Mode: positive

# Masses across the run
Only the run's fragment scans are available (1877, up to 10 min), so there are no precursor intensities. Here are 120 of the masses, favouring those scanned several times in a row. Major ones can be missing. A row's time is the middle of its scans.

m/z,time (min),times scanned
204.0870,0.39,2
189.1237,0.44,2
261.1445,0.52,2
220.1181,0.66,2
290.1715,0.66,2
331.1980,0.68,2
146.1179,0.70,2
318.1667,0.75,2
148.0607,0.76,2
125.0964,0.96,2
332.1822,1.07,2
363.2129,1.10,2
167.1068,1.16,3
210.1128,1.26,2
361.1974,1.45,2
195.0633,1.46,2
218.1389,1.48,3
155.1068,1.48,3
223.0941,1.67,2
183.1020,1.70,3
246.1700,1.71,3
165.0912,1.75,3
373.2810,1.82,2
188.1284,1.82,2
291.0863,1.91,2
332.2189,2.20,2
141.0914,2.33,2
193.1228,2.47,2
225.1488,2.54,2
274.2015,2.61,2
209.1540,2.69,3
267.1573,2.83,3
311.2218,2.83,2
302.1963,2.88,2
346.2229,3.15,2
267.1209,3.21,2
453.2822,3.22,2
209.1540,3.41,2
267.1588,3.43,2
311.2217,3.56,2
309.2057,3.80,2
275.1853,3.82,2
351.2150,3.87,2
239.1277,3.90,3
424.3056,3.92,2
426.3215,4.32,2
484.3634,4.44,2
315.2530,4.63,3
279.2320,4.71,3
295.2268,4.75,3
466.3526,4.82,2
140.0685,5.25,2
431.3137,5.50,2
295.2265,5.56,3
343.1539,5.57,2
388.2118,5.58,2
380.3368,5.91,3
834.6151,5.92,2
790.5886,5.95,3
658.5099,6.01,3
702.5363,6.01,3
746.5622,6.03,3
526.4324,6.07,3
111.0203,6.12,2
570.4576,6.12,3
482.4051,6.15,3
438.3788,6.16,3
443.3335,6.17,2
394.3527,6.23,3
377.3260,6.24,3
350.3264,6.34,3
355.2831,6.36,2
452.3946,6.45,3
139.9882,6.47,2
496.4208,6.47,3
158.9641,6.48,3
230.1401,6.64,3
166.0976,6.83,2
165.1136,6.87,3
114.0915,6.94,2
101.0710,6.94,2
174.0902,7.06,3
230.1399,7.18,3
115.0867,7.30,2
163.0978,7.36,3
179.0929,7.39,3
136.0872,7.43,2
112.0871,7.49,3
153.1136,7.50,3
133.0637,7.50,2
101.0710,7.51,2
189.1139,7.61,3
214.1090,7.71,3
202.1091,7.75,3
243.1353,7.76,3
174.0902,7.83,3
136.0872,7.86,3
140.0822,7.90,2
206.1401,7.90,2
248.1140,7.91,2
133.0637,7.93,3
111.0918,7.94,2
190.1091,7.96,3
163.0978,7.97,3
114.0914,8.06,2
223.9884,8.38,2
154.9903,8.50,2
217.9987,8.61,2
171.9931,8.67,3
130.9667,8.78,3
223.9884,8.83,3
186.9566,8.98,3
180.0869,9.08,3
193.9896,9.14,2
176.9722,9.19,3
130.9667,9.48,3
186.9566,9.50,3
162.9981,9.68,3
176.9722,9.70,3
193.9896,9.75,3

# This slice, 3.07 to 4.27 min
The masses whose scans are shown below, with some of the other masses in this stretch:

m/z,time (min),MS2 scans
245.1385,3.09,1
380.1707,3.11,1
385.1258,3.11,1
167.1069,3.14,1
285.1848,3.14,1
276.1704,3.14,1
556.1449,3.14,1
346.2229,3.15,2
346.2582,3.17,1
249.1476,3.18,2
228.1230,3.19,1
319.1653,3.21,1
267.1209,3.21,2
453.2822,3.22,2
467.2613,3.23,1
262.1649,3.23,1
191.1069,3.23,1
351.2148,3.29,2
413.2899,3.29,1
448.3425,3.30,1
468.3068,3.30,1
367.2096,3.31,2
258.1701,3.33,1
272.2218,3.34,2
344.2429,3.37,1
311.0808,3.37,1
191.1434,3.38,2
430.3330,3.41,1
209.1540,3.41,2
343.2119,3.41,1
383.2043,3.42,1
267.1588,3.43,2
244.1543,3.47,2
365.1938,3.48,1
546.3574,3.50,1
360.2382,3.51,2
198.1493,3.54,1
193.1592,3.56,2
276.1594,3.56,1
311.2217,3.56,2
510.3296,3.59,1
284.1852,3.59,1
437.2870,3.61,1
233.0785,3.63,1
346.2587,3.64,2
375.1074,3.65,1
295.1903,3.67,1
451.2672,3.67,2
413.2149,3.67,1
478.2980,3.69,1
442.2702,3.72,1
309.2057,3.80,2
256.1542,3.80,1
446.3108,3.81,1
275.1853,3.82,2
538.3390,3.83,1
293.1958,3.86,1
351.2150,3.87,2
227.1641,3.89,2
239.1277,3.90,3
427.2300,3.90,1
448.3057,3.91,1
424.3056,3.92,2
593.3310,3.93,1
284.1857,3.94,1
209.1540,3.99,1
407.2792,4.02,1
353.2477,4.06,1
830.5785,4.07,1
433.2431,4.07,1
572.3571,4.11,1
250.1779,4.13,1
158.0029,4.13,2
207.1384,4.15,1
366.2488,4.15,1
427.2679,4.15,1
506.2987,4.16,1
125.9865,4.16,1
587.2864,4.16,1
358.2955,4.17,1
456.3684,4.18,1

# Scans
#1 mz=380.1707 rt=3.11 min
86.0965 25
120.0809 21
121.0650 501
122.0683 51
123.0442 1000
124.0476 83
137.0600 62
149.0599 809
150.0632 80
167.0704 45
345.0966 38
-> Ion C19H26NO7+, likely [M+NH4]+ of C19H22O7; structure open.
Peaks: 167.0704 C9H11O3+; 149.0599 C9H9O2+; 137.0600 C8H9O2+; 123.0442 C7H7O2+; 121.0650 C8H9O+

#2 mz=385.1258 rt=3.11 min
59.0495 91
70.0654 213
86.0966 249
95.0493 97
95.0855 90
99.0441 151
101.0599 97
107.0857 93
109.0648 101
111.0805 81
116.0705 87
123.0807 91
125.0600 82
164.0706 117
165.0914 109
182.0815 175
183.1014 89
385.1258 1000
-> Elutes with scan 1, and together they fit one molecule, C19H22O7, as [M+NH4]+ there and [M+Na]+ here. Going by this scan only: By mass alone: 165.0914 C10H13O2+, 125.0600 C7H9O2+, 123.0807 C8H11O+, 116.0705 C5H10NO2+, 111.0805 C7H11O+, 109.0648 C7H9O+, 107.0857 C8H11+, 101.0599 C5H9O2+, 99.0441 C5H7O2+, 95.0855 C7H11+, 95.0493 C6H7O+, 86.0966 C5H12N+, 70.0654 C4H8N+, 59.0495 C3H7O+. Possible markers: 86.0966 (leucine or isoleucine immonium), 70.0654 (proline immonium). No formula scored well. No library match.

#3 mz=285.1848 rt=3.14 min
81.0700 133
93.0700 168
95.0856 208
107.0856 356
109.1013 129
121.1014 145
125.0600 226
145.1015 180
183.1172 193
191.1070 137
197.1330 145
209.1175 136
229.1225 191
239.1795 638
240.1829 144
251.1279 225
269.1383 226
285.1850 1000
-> Ion formula C19H25O2+; adduct and structure open.
Peaks: 285.1850 C19H25O2+ (precursor); 239.1795 C18H23+ (CH2O2 lost); 229.1225 C15H17O2+ (C4H8 lost); 197.1330 C15H17+ (C4H8O2 lost); 191.1070 C12H15O2+ (C7H10 lost); 183.1172 C14H15+; 145.1015 C11H13+; 125.0600 C7H9O2+; 121.1014 C9H13+; 109.1013 C8H13+; 107.0856 C8H11+; 95.0856 C7H11+; 93.0700 C7H9+; 81.0700 C6H9+

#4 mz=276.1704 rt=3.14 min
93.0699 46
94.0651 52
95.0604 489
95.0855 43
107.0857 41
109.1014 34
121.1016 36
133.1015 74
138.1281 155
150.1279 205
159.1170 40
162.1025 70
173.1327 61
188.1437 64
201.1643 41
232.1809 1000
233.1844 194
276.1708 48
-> Ion formula C15H22N3O2+; adduct and structure open.
Possible structures for C15H21N3O2 [M+H]+ (probability): CCCCCc1cccn1C(Cc1cnc[nH]1)C(=O)O (in silico) 0.12; other 0.88
Peaks: 276.1708 C15H22N3O2+ (precursor); 232.1809 C14H22N3+ (CO2 lost); 188.1437 C13H18N+ (C2H4N2O2 lost); 173.1327 C13H17+; 162.1025 C9H12N3+; 150.1279 C10H16N+; 138.1281 C9H16N+; 133.1015 C10H13+; 107.0857 C8H11+; 95.0855 C7H11+; 95.0604 C5H7N2+; 94.0651 C6H8N+; 93.0699 C7H9+

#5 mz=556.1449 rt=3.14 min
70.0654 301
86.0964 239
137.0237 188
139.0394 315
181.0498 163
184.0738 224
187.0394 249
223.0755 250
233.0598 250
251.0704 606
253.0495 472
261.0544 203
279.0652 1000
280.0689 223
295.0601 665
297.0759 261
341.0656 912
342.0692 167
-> Ion formula C27H26NO12+; adduct and structure open. Class: 2-arylbenzofuran flavonoids.
Peaks: 341.0656 C18H13O7+; 297.0759 C17H13O5+; 295.0601 C17H11O5+; 279.0652 C17H11O4+; 261.0544 C17H9O3+; 253.0495 C15H9O4+; 251.0704 C16H11O3+; 233.0598 C16H9O2+; 223.0755 C15H11O2+; 187.0394 C11H7O3+; 181.0498 C9H9O4+; 139.0394 C7H7O3+; 137.0237 C7H5O3+

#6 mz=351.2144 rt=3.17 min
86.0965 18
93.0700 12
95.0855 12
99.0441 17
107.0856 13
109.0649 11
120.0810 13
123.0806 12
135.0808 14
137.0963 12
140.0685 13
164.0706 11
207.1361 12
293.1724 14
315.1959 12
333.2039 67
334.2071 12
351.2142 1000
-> Mass differences fit H2O to 333.2039. By mass alone: 137.0963 C9H13O+, 135.0808 C9H11O+, 123.0806 C8H11O+, 120.0810 C8H10N+, 109.0649 C7H9O+, 107.0856 C8H11+, 99.0441 C5H7O2+, 95.0855 C7H11+, 93.0700 C7H9+, 86.0965 C5H12N+. Possible markers: 120.0810 (phenylalanine immonium), 86.0965 (leucine or isoleucine immonium). No formula scored well. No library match.

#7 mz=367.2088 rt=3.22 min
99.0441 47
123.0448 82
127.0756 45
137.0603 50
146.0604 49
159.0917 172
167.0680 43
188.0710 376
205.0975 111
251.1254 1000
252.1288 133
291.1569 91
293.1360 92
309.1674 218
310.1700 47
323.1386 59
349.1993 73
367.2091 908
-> Tentative composition C18H32NaO6+. A better scan would help confirm this.
Peaks: 367.2091 C18H32NaO6+ (precursor); 349.1993 C18H30NaO5+ (H2O lost); 309.1674 C15H26NaO5+ (C3H6O lost); 293.1360 C14H22NaO5+ (C4H10O lost); 291.1569 C15H24NaO4+ (C3H8O2 lost); 251.1254 C12H20NaO4+; 167.0680 C7H12NaO3+; 137.0603 C8H9O2+; 127.0756 C7H11O2+; 123.0448 C7H7O2+; 99.0441 C5H7O2+

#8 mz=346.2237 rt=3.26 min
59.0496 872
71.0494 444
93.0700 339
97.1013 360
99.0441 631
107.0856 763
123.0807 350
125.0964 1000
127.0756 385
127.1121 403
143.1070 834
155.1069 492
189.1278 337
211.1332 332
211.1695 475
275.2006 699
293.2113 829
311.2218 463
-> Ion C17H32NO6+, likely [M+NH4]+ of C17H28O6; structure open.
Peaks: 211.1695 C13H23O2+; 211.1332 C12H19O3+; 189.1278 C13H17O+; 155.1069 C9H15O2+; 143.1070 C8H15O2+; 127.1121 C8H15O+; 127.0756 C7H11O2+; 125.0964 C8H13O+; 123.0807 C8H11O+; 107.0856 C8H11+; 99.0441 C5H7O2+; 97.1013 C7H13+; 93.0700 C7H9+; 71.0494 C4H7O+; 59.0496 C3H7O+

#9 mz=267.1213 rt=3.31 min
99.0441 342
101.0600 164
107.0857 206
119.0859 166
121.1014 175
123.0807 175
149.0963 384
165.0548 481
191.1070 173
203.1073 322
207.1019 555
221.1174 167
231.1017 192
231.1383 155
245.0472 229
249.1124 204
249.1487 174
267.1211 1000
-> Ion C12H20NaO5+, likely [M+Na]+ of C12H20O5; structure open. A better scan would help confirm this.
Peaks: 267.1211 C12H20NaO5+ (precursor); 207.1019 C12H15O3+; 191.1070 C12H15O2+; 165.0548 C9H9O3+; 149.0963 C10H13O+; 123.0807 C8H11O+; 121.1014 C9H13+; 119.0859 C9H11+; 107.0857 C8H11+; 101.0600 C5H9O2+; 99.0441 C5H7O2+

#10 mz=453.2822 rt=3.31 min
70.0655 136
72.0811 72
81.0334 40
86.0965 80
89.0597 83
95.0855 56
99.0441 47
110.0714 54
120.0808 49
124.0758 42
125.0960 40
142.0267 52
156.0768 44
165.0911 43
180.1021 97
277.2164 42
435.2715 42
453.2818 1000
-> Mass differences fit H2O to 435.2715. Formula candidates: C21H37N6O5+, score 0.61. The first would be C21H36N6O5 as [M+H]+. If C21H37N6O5+: fragment formulas: 435.2715 C21H35N6O4+, 180.1021 C10H14NO2+, 165.0911 C10H13O2+, 156.0768 C6H10N3O2+, 125.0960 C8H13O+, 124.0758 C7H10NO+, 120.0808 C8H10N+, 110.0714 C5H8N3+, 99.0441 C5H7O2+, 95.0855 C7H11+, 86.0965 C5H12N+, 81.0334 C5H5O+, 72.0811 C4H10N+, 70.0655 C4H8N+. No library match.

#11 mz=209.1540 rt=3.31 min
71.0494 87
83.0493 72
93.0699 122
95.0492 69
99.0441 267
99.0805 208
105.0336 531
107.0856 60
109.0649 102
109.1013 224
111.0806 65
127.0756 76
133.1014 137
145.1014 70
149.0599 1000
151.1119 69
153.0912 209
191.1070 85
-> Ion C13H21O2+, likely [M+H]+ of C13H20O2; structure open.
Peaks: 153.0912 C9H13O2+ (C4H8 lost); 151.1119 C10H15O+ (C3H6O lost); 145.1014 C11H13+; 133.1014 C10H13+ (C3H8O2 lost); 127.0756 C7H11O2+ (C6H10 lost); 111.0806 C7H11O+ (C6H10O lost); 109.1013 C8H13+; 109.0649 C7H9O+; 107.0856 C8H11+; 105.0336 C7H5O+; 99.0805 C6H11O+; 99.0441 C5H7O2+; 95.0492 C6H7O+; 93.0699 C7H9+; 83.0493 C5H7O+; 71.0494 C4H7O+

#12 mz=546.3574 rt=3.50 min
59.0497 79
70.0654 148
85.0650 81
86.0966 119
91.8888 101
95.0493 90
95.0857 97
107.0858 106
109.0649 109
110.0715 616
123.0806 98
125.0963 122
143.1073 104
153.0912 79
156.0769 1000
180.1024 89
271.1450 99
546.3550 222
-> By mass alone: 156.0769 C6H10N3O2+, 143.1073 C8H15O2+, 125.0963 C8H13O+, 123.0806 C8H11O+, 110.0715 C5H8N3+, 109.0649 C7H9O+, 107.0858 C8H11+, 95.0857 C7H11+, 95.0493 C6H7O+, 86.0966 C5H12N+, 85.0650 C5H9O+, 70.0654 C4H8N+, 59.0497 C3H7O+. Possible markers: 110.0715 (histidine immonium). No formula scored well. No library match.

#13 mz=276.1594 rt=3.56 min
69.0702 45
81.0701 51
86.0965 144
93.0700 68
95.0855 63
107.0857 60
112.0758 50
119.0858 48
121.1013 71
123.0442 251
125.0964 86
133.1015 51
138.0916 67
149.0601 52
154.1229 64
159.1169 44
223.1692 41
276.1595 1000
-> Ion C16H22NO3+, likely [M+H]+ of C16H21NO3; structure open.
Possible structures for C16H21NO3 [M+H]+ (probability): O=C(C=CCCc1ccc(O)c(O)c1)N1CCCCC1 (in silico) 0.15; other 0.85
Peaks: 276.1595 C16H22NO3+ (precursor); 159.1169 C12H15+; 154.1229 C9H16NO+; 149.0601 C9H9O2+; 138.0916 C8H12NO+; 133.1015 C10H13+; 125.0964 C8H13O+; 123.0442 C7H7O2+; 121.1013 C9H13+; 119.0858 C9H11+; 112.0758 C6H10NO+; 107.0857 C8H11+; 95.0855 C7H11+; 93.0700 C7H9+; 86.0965 C5H12N+; 81.0701 C6H9+; 69.0702 C5H9+

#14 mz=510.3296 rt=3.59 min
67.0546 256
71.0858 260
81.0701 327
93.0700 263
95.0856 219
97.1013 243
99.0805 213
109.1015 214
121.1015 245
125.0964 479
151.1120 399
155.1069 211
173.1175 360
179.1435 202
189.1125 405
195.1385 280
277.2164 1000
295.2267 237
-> Ion C24H48NO10+, likely [M+NH4]+ of C24H44O10; structure open.
Peaks: 277.2164 C18H29O2+; 195.1385 C12H19O2+; 189.1125 C9H17O4+; 179.1435 C12H19O+; 173.1175 C9H17O3+; 155.1069 C9H15O2+; 151.1120 C10H15O+; 125.0964 C8H13O+; 121.1015 C9H13+; 109.1015 C8H13+; 99.0805 C6H11O+; 97.1013 C7H13+; 95.0856 C7H11+; 93.0700 C7H9+; 81.0701 C6H9+; 71.0858 C5H11+; 67.0546 C5H7+

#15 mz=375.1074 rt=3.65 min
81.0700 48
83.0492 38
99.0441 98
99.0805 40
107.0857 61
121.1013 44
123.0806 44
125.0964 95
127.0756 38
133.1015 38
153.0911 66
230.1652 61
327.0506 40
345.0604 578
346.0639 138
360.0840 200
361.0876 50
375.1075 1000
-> Ion C19H19O8+, likely [M+H]+ of C19H18O8; structure open. Class: Flavonoids.
Possible structures for C19H18O8 [M+H]+ (probability): skullcapflavone II, COc1cccc(O)c1-c1cc(=O)c2c(O)c(OC)c(OC)c(OC)c2o1 0.20; Calycopterin, COc1c(OC)c(O)c2c(=O)c(OC)c(-c3ccc(O)cc3)oc2c1OC 0.09; Araneosol, COc1ccc(-c2oc3c(OC)c(O)c(OC)c(O)c3c(=O)c2OC)cc1 0.03; 8-Methoxycirsilineol, COc1cc(-c2cc(=O)c3c(O)c(OC)c(OC)c(OC)c3o2)ccc1O 0.03; COc1c(OC)c(O)c2c(=O)c(OC)c(-c3cccc(O)c3)oc2c1OC 0.03; other 0.62
Peaks: 375.1075 C19H19O8+ (precursor); 360.0840 C18H16O8+•; 345.0604 C17H13O8+ (C2H6 lost); 327.0506 C17H11O7+; 153.0911 C9H13O2+; 133.1015 C10H13+; 127.0756 C7H11O2+; 125.0964 C8H13O+; 123.0806 C8H11O+; 121.1013 C9H13+; 107.0857 C8H11+; 99.0805 C6H11O+; 99.0441 C5H7O2+; 83.0492 C5H7O+; 81.0700 C6H9+

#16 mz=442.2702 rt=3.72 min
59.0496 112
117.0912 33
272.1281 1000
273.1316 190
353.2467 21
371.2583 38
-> Tentative composition C25H36N3O4+. This spectrum alone may not be enough to confirm it.
Peaks: 272.1281 C16H18NO3+; 59.0496 C3H7O+

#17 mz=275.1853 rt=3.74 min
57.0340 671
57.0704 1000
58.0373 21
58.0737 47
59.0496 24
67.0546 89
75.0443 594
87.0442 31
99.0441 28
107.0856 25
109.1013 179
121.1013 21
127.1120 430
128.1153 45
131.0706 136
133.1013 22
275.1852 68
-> Ion formula C14H27O5+; adduct and structure open. Class: Glycerolipids.
Peaks: 275.1852 C14H27O5+ (precursor); 131.0706 C6H11O3+; 127.1120 C8H15O+; 109.1013 C8H13+; 75.0443 C3H7O2+; 67.0546 C5H7+; 57.0704 C4H9+; 57.0340 C3H5O+

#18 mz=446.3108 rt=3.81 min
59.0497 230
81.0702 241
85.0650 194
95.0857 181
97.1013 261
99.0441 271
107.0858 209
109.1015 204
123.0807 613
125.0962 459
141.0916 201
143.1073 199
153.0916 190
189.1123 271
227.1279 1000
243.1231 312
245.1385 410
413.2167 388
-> Ion C23H44NO7+, likely [M+NH4]+ of C23H40O7; structure open.
Peaks: 245.1385 C12H21O5+; 243.1231 C12H19O5+; 227.1279 C12H19O4+; 189.1123 C9H17O4+; 153.0916 C9H13O2+; 143.1073 C8H15O2+; 141.0916 C8H13O2+; 125.0962 C8H13O+; 123.0807 C8H11O+; 109.1015 C8H13+; 107.0858 C8H11+; 99.0441 C5H7O2+; 97.1013 C7H13+; 95.0857 C7H11+; 85.0650 C5H9O+; 81.0702 C6H9+; 59.0497 C3H7O+

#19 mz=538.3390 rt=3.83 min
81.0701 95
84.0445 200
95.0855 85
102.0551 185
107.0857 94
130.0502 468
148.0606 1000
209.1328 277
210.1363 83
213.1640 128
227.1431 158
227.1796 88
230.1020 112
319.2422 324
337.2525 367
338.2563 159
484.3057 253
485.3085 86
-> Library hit: Glu-CA; C29H47NO8; [M+H]+; C1(C(C)CCC(=O)NC(CCC(=O)O)C(=O)O)CCC2C3C(O)CC4CC(O)CCC4(C)C3CC(O)C12C. Isomers are not excluded.
Peaks: 484.3057 C29H42NO5+ (3 H2O lost); 230.1020 C10H16NO5+ (*C(C)CCC(=O)NC(CCC(=O)O)C(=O)O); 227.1796 C17H23+; 227.1431 C16H19O+; 213.1640 C16H21+; 209.1328 C16H17+; 148.0606 C5H10NO4+ (*NC(CCC(=O)O)C(=O)O); 130.0502 C5H8NO3+; 107.0857 C8H11+; 102.0551 C4H8NO2+; 95.0855 C7H11+; 84.0445 C4H6NO+

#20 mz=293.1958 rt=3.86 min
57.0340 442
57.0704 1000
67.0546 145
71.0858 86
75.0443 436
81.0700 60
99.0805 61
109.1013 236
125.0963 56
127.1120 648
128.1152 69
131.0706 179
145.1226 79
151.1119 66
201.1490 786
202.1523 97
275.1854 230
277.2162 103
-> [M+H]+ of C14H28O6; a weak lead is [3-(2,3-dihydroxypropoxy)-2-hydroxypropyl] octanoate, CCCCCCCC(=O)OCC(O)COCC(O)CO or something close to it. Class: Glycerolipids.
Possible structures for C14H28O6 [M+H]+ (probability): [3-(2,3-dihydroxypropoxy)-2-hydroxypropyl] octanoate, CCCCCCCC(=O)OCC(O)COCC(O)CO 0.38; [2-(2,3-dihydroxypropoxy)-3-hydroxypropyl] octanoate, CCCCCCCC(=O)OCC(CO)OCC(O)CO 0.06; other 0.56
Peaks: 275.1854 C14H27O5+ (H2O lost); 201.1490 C11H21O3+ (C3H8O3 lost); 151.1119 C10H15O+; 145.1226 C8H17O2+; 131.0706 C6H11O3+; 127.1120 C8H15O+; 125.0963 C8H13O+; 109.1013 C8H13+; 99.0805 C6H11O+; 81.0700 C6H9+; 75.0443 C3H7O2+; 71.0858 C5H11+; 67.0546 C5H7+; 57.0704 C4H9+; 57.0340 C3H5O+

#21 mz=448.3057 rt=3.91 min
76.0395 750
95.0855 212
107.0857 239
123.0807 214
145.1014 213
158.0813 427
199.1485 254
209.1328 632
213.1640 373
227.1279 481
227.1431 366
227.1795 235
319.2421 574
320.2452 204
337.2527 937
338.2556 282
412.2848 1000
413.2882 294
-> Putatively glycocholic acid (C26H43NO6, [M+H-H2O]+): CC(CCC(O)=NCC(=O)O)C1CCC2C3C(O)CC4CC(O)CCC4(C)C3CC(O)C12C A positional isomer or stereoisomer could give the same spectrum. Belongs to Steroids and steroid derivatives.
Peaks: 412.2848 C26H38NO3+ (2 H2O lost); 337.2527 C24H33O+; 319.2421 C24H31+; 227.1795 C17H23+; 227.1431 C16H19O+; 213.1640 C16H21+; 209.1328 C16H17+; 199.1485 C15H19+; 158.0813 C7H12NO3+ (*C(C)CCC(O)=NCC(=O)O); 145.1014 C11H13+; 107.0857 C8H11+; 95.0855 C7H11+; 76.0395 C2H6NO2+

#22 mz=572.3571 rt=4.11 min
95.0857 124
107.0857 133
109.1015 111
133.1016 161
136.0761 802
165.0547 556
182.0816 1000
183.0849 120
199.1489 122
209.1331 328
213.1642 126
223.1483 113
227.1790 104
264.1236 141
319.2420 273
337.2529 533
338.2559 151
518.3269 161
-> [M+H]+ of C33H49NO7. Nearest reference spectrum Tyr-CA, C1(O)CC2C(C(O)CC3CC(O)CCC32C)C2CCC(C(C)CCC(=O)NC(Cc3ccc(O)cc3)C(=O)O)C12C; the fit is partial, so an isomer is as likely. The spectrum does not separate it from Tyr-aMCA (CC(CCC(=O)NC(Cc1ccc(O)cc1)C(=O)O)C1CCC2C3C(O)C(O)C4CC(O)CCC4(C)C3CCC12C).
Peaks: 518.3269 C33H44NO4+ (3 H2O lost); 337.2529 C24H33O+; 319.2420 C24H31+; 264.1236 C14H18NO4+; 227.1790 C17H23+; 223.1483 C17H19+; 213.1642 C16H21+; 209.1331 C16H17+; 199.1489 C15H19+; 182.0816 C9H12NO3+; 165.0547 C9H9O3+; 136.0761 C8H10NO+; 133.1016 C10H13+; 107.0857 C8H11+

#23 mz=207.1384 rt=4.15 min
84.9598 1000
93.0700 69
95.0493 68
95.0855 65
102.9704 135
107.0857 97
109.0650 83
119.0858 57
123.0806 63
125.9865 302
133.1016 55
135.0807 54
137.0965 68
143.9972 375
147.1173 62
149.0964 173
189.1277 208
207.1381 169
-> Ion C13H19O2+, likely [M+H]+ of C13H18O2; structure open. Some main peaks are unassigned, so the spectrum may be mixed.

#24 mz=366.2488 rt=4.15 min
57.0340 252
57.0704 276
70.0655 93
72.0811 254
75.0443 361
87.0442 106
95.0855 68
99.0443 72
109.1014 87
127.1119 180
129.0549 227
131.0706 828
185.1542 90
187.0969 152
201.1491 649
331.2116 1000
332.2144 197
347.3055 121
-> Tentative composition C17H36NO7+.
Peaks: 331.2116 C17H31O6+ (H2O + NH3 lost); 201.1491 C11H21O3+; 187.0969 C9H15O4+; 185.1542 C11H21O2+; 131.0706 C6H11O3+; 129.0549 C6H9O3+; 127.1119 C8H15O+; 109.1014 C8H13+; 99.0443 C5H7O2+; 95.0855 C7H11+; 87.0442 C4H7O2+; 75.0443 C3H7O2+; 57.0704 C4H9+; 57.0340 C3H5O+

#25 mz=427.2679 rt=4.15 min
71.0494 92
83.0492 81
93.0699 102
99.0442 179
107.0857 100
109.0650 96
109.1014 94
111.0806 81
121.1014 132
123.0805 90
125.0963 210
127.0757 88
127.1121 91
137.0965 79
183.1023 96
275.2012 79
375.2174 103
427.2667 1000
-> By mass alone: 137.0965 C9H13O+, 127.1121 C8H15O+, 127.0757 C7H11O2+, 125.0963 C8H13O+, 123.0805 C8H11O+, 121.1014 C9H13+, 111.0806 C7H11O+, 109.1014 C8H13+, 109.0650 C7H9O+, 107.0857 C8H11+, 99.0442 C5H7O2+, 93.0699 C7H9+, 83.0492 C5H7O+, 71.0494 C4H7O+. Formula candidates: C23H39O7+, score 0.39. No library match.

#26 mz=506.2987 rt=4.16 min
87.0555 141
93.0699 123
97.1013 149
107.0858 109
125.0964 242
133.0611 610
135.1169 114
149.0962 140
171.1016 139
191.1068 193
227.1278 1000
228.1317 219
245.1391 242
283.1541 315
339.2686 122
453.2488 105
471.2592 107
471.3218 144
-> By mass alone: 171.1016 C9H15O3+, 149.0962 C10H13O+, 135.1169 C10H15+, 125.0964 C8H13O+, 107.0858 C8H11+, 97.1013 C7H13+, 93.0699 C7H9+, 87.0555 C3H7N2O+. No formula scored well. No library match.

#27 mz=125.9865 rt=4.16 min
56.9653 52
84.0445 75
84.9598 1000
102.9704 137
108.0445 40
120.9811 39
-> Reads as calcium adduct ion (CaC3H4NO2+).

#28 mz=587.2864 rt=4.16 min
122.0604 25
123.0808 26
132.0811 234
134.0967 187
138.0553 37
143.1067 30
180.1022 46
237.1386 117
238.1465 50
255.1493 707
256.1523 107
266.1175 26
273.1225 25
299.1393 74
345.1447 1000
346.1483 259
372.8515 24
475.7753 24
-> Ion C33H39N4O6+, likely [M+H]+ of C33H38N4O6; structure open. Class: Tetrapyrroles and derivatives.
Peaks: 345.1447 C18H21N2O5+; 299.1393 C17H19N2O3+; 255.1493 C16H19N2O+; 237.1386 C16H17N2+; 180.1022 C10H14NO2+; 134.0967 C9H12N+; 132.0811 C9H10N+

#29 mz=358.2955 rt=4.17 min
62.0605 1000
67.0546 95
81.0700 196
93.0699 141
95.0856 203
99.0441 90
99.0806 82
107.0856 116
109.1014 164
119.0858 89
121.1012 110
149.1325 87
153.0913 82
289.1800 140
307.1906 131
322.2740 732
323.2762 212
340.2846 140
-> Ion formula C20H40NO4+; adduct and structure open.
Peaks: 340.2846 C20H38NO3+ (H2O lost); 322.2740 C20H36NO2+ (2 H2O lost); 153.0913 C9H13O2+; 149.1325 C11H17+; 121.1012 C9H13+; 119.0858 C9H11+; 109.1014 C8H13+; 107.0856 C8H11+; 99.0806 C6H11O+; 99.0441 C5H7O2+; 95.0856 C7H11+; 93.0699 C7H9+; 81.0700 C6H9+; 67.0546 C5H7+; 62.0605 C2H8NO+

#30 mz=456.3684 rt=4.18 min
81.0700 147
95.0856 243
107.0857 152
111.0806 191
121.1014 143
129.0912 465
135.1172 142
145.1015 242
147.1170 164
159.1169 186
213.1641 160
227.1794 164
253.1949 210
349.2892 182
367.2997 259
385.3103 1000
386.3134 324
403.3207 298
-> [M+NH4]+ of C26H46O5; a weak lead is CC(O)C(O)CCC(C)C1CCC2C3C(O)CC4CC(O)CCC4(C)C3CC(O)C12C or something close to it. Class: Steroids and steroid derivatives.
Possible structures for C26H46O5 [M+NH4]+ (probability): CC(O)C(O)CCC(C)C1CCC2C3C(O)CC4CC(O)CCC4(C)C3CC(O)C12C 0.22; CC(CCC(O)CCO)C1CCC2C3C(O)CC4CC(O)CCC4(C)C3CC(O)C12C 0.13; other 0.65
Peaks: 403.3207 C26H43O3+ (2 H2O + NH3 lost); 385.3103 C26H41O2+; 367.2997 C26H39O+; 227.1794 C17H23+; 213.1641 C16H21+; 159.1169 C12H15+; 147.1170 C11H15+; 145.1015 C11H13+; 135.1172 C10H15+; 129.0912 C7H13O2+; 121.1014 C9H13+; 111.0806 C7H11O+; 107.0857 C8H11+; 95.0856 C7H11+; 81.0700 C6H9+

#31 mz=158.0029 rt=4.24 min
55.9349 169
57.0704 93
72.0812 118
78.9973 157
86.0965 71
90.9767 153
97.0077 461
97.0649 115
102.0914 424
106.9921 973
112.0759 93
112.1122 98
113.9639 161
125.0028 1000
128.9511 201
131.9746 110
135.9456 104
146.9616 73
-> No formula scored well. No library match.

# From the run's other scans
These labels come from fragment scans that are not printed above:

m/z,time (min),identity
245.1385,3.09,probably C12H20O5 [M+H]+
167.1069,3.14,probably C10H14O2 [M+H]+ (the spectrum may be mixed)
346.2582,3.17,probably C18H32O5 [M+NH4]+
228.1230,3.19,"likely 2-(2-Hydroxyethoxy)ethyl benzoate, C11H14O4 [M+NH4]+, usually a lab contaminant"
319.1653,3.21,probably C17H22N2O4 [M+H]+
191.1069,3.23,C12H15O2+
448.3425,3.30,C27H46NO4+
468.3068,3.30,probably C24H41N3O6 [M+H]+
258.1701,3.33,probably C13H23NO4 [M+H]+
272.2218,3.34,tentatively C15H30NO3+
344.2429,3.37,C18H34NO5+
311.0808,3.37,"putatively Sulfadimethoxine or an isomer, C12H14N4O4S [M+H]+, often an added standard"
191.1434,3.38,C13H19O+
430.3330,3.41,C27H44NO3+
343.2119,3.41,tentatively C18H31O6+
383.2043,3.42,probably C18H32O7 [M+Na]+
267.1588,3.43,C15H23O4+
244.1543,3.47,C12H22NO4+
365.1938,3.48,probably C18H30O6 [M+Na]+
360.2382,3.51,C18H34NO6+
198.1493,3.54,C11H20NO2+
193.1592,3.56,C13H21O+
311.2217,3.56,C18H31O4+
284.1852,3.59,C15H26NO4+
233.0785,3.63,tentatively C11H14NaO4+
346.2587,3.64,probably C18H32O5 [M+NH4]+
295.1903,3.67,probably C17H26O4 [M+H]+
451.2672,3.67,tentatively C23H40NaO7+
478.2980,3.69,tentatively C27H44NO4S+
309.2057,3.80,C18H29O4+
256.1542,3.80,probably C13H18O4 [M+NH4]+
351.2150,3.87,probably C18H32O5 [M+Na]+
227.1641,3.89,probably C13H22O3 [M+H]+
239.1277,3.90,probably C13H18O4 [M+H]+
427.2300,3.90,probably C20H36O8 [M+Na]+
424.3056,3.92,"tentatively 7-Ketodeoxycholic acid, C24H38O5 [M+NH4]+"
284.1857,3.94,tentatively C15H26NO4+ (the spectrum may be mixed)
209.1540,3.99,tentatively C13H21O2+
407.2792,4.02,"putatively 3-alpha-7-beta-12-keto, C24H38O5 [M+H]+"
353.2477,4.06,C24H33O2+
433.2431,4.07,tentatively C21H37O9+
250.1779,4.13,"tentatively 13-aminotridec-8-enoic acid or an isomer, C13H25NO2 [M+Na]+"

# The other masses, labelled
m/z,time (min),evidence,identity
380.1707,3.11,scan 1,probably C19H22O7 [M+NH4]+
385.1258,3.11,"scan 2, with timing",probably [M+Na]+ of the molecule that gives 380.1707 (C19H22O7)
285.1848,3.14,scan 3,C19H25O2+
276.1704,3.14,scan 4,C15H22N3O2+
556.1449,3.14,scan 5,C27H26NO12+
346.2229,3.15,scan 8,probably C17H28O6 [M+NH4]+
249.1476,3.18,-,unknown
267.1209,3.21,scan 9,probably C12H20O5 [M+Na]+
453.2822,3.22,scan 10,unknown
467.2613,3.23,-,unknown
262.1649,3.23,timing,probably [M+NH4]+ of the molecule that gives 267.1209 (C12H20O5)
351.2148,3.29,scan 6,unknown
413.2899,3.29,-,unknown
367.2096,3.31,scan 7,tentatively C18H32NaO6+
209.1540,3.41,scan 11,probably C13H20O2 [M+H]+
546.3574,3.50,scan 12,unknown
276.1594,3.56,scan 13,probably C16H21NO3 [M+H]+
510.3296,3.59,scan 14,probably C24H44O10 [M+NH4]+
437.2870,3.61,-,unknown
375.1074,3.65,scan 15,probably C19H18O8 [M+H]+
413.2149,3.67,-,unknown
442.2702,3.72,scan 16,tentatively C25H36N3O4+
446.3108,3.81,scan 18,probably C23H40O7 [M+NH4]+
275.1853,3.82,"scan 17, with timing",probably [M+H-H2O]+ of the molecule that gives 293.1958 (C14H28O6)
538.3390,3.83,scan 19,"putatively Glu-CA, C29H47NO8 [M+H]+"
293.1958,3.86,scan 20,"tentatively [3-(2,3-dihydroxypropoxy)-2-hydroxypropyl] octanoate or an isomer, C14H28O6 [M+H]+"
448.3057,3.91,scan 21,"putatively glycocholic acid, C26H43NO6 [M+H-H2O]+"
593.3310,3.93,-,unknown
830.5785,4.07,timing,probably [2M+NH4]+ of the molecule that gives 407.2792 (putatively 3-alpha-7-beta-12-keto)
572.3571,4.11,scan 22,"tentatively Tyr-CA or an isomer, C33H49NO7 [M+H]+"
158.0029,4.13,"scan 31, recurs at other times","unknown (perhaps background, or a peak's tail)"
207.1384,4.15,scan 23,probably C13H18O2 [M+H]+ (the spectrum may be mixed)
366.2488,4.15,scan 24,tentatively C17H36NO7+
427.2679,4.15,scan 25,unknown
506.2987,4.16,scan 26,unknown
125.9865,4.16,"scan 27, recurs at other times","probably a calcium adduct ion (perhaps background, or a peak's tail)"
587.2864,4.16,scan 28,probably C33H38N4O6 [M+H]+
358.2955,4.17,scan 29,C20H40NO4+
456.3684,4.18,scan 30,"tentatively CC(O)C(O)CCC(C)C1CCC2C3C(O)CC4CC(O)CCC4(C)C3CC(O)C12C or an isomer, C26H46O5 [M+NH4]+"

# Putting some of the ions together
- At 3.11 min, 2 masses probably come from one molecule, C19H22O7: 380.1707 [M+NH4]+ and 385.1258 [M+Na]+.
- At 3.21 min, 2 masses probably come from one molecule, C12H20O5: 267.1209 [M+Na]+ and 262.1649 [M+NH4]+.
- At 3.86 min, 2 masses probably come from one molecule, tentatively [3-(2,3-dihydroxypropoxy)-2-hydroxypropyl] octanoate or an isomer (C14H28O6): 293.1958 [M+H]+ and 275.1853 [M+H-H2O]+.
- At 4.02 min, 2 masses probably come from one molecule, putatively 3-alpha-7-beta-12-keto (C24H38O5): 407.2792 [M+H]+ and 830.5785 [2M+NH4]+.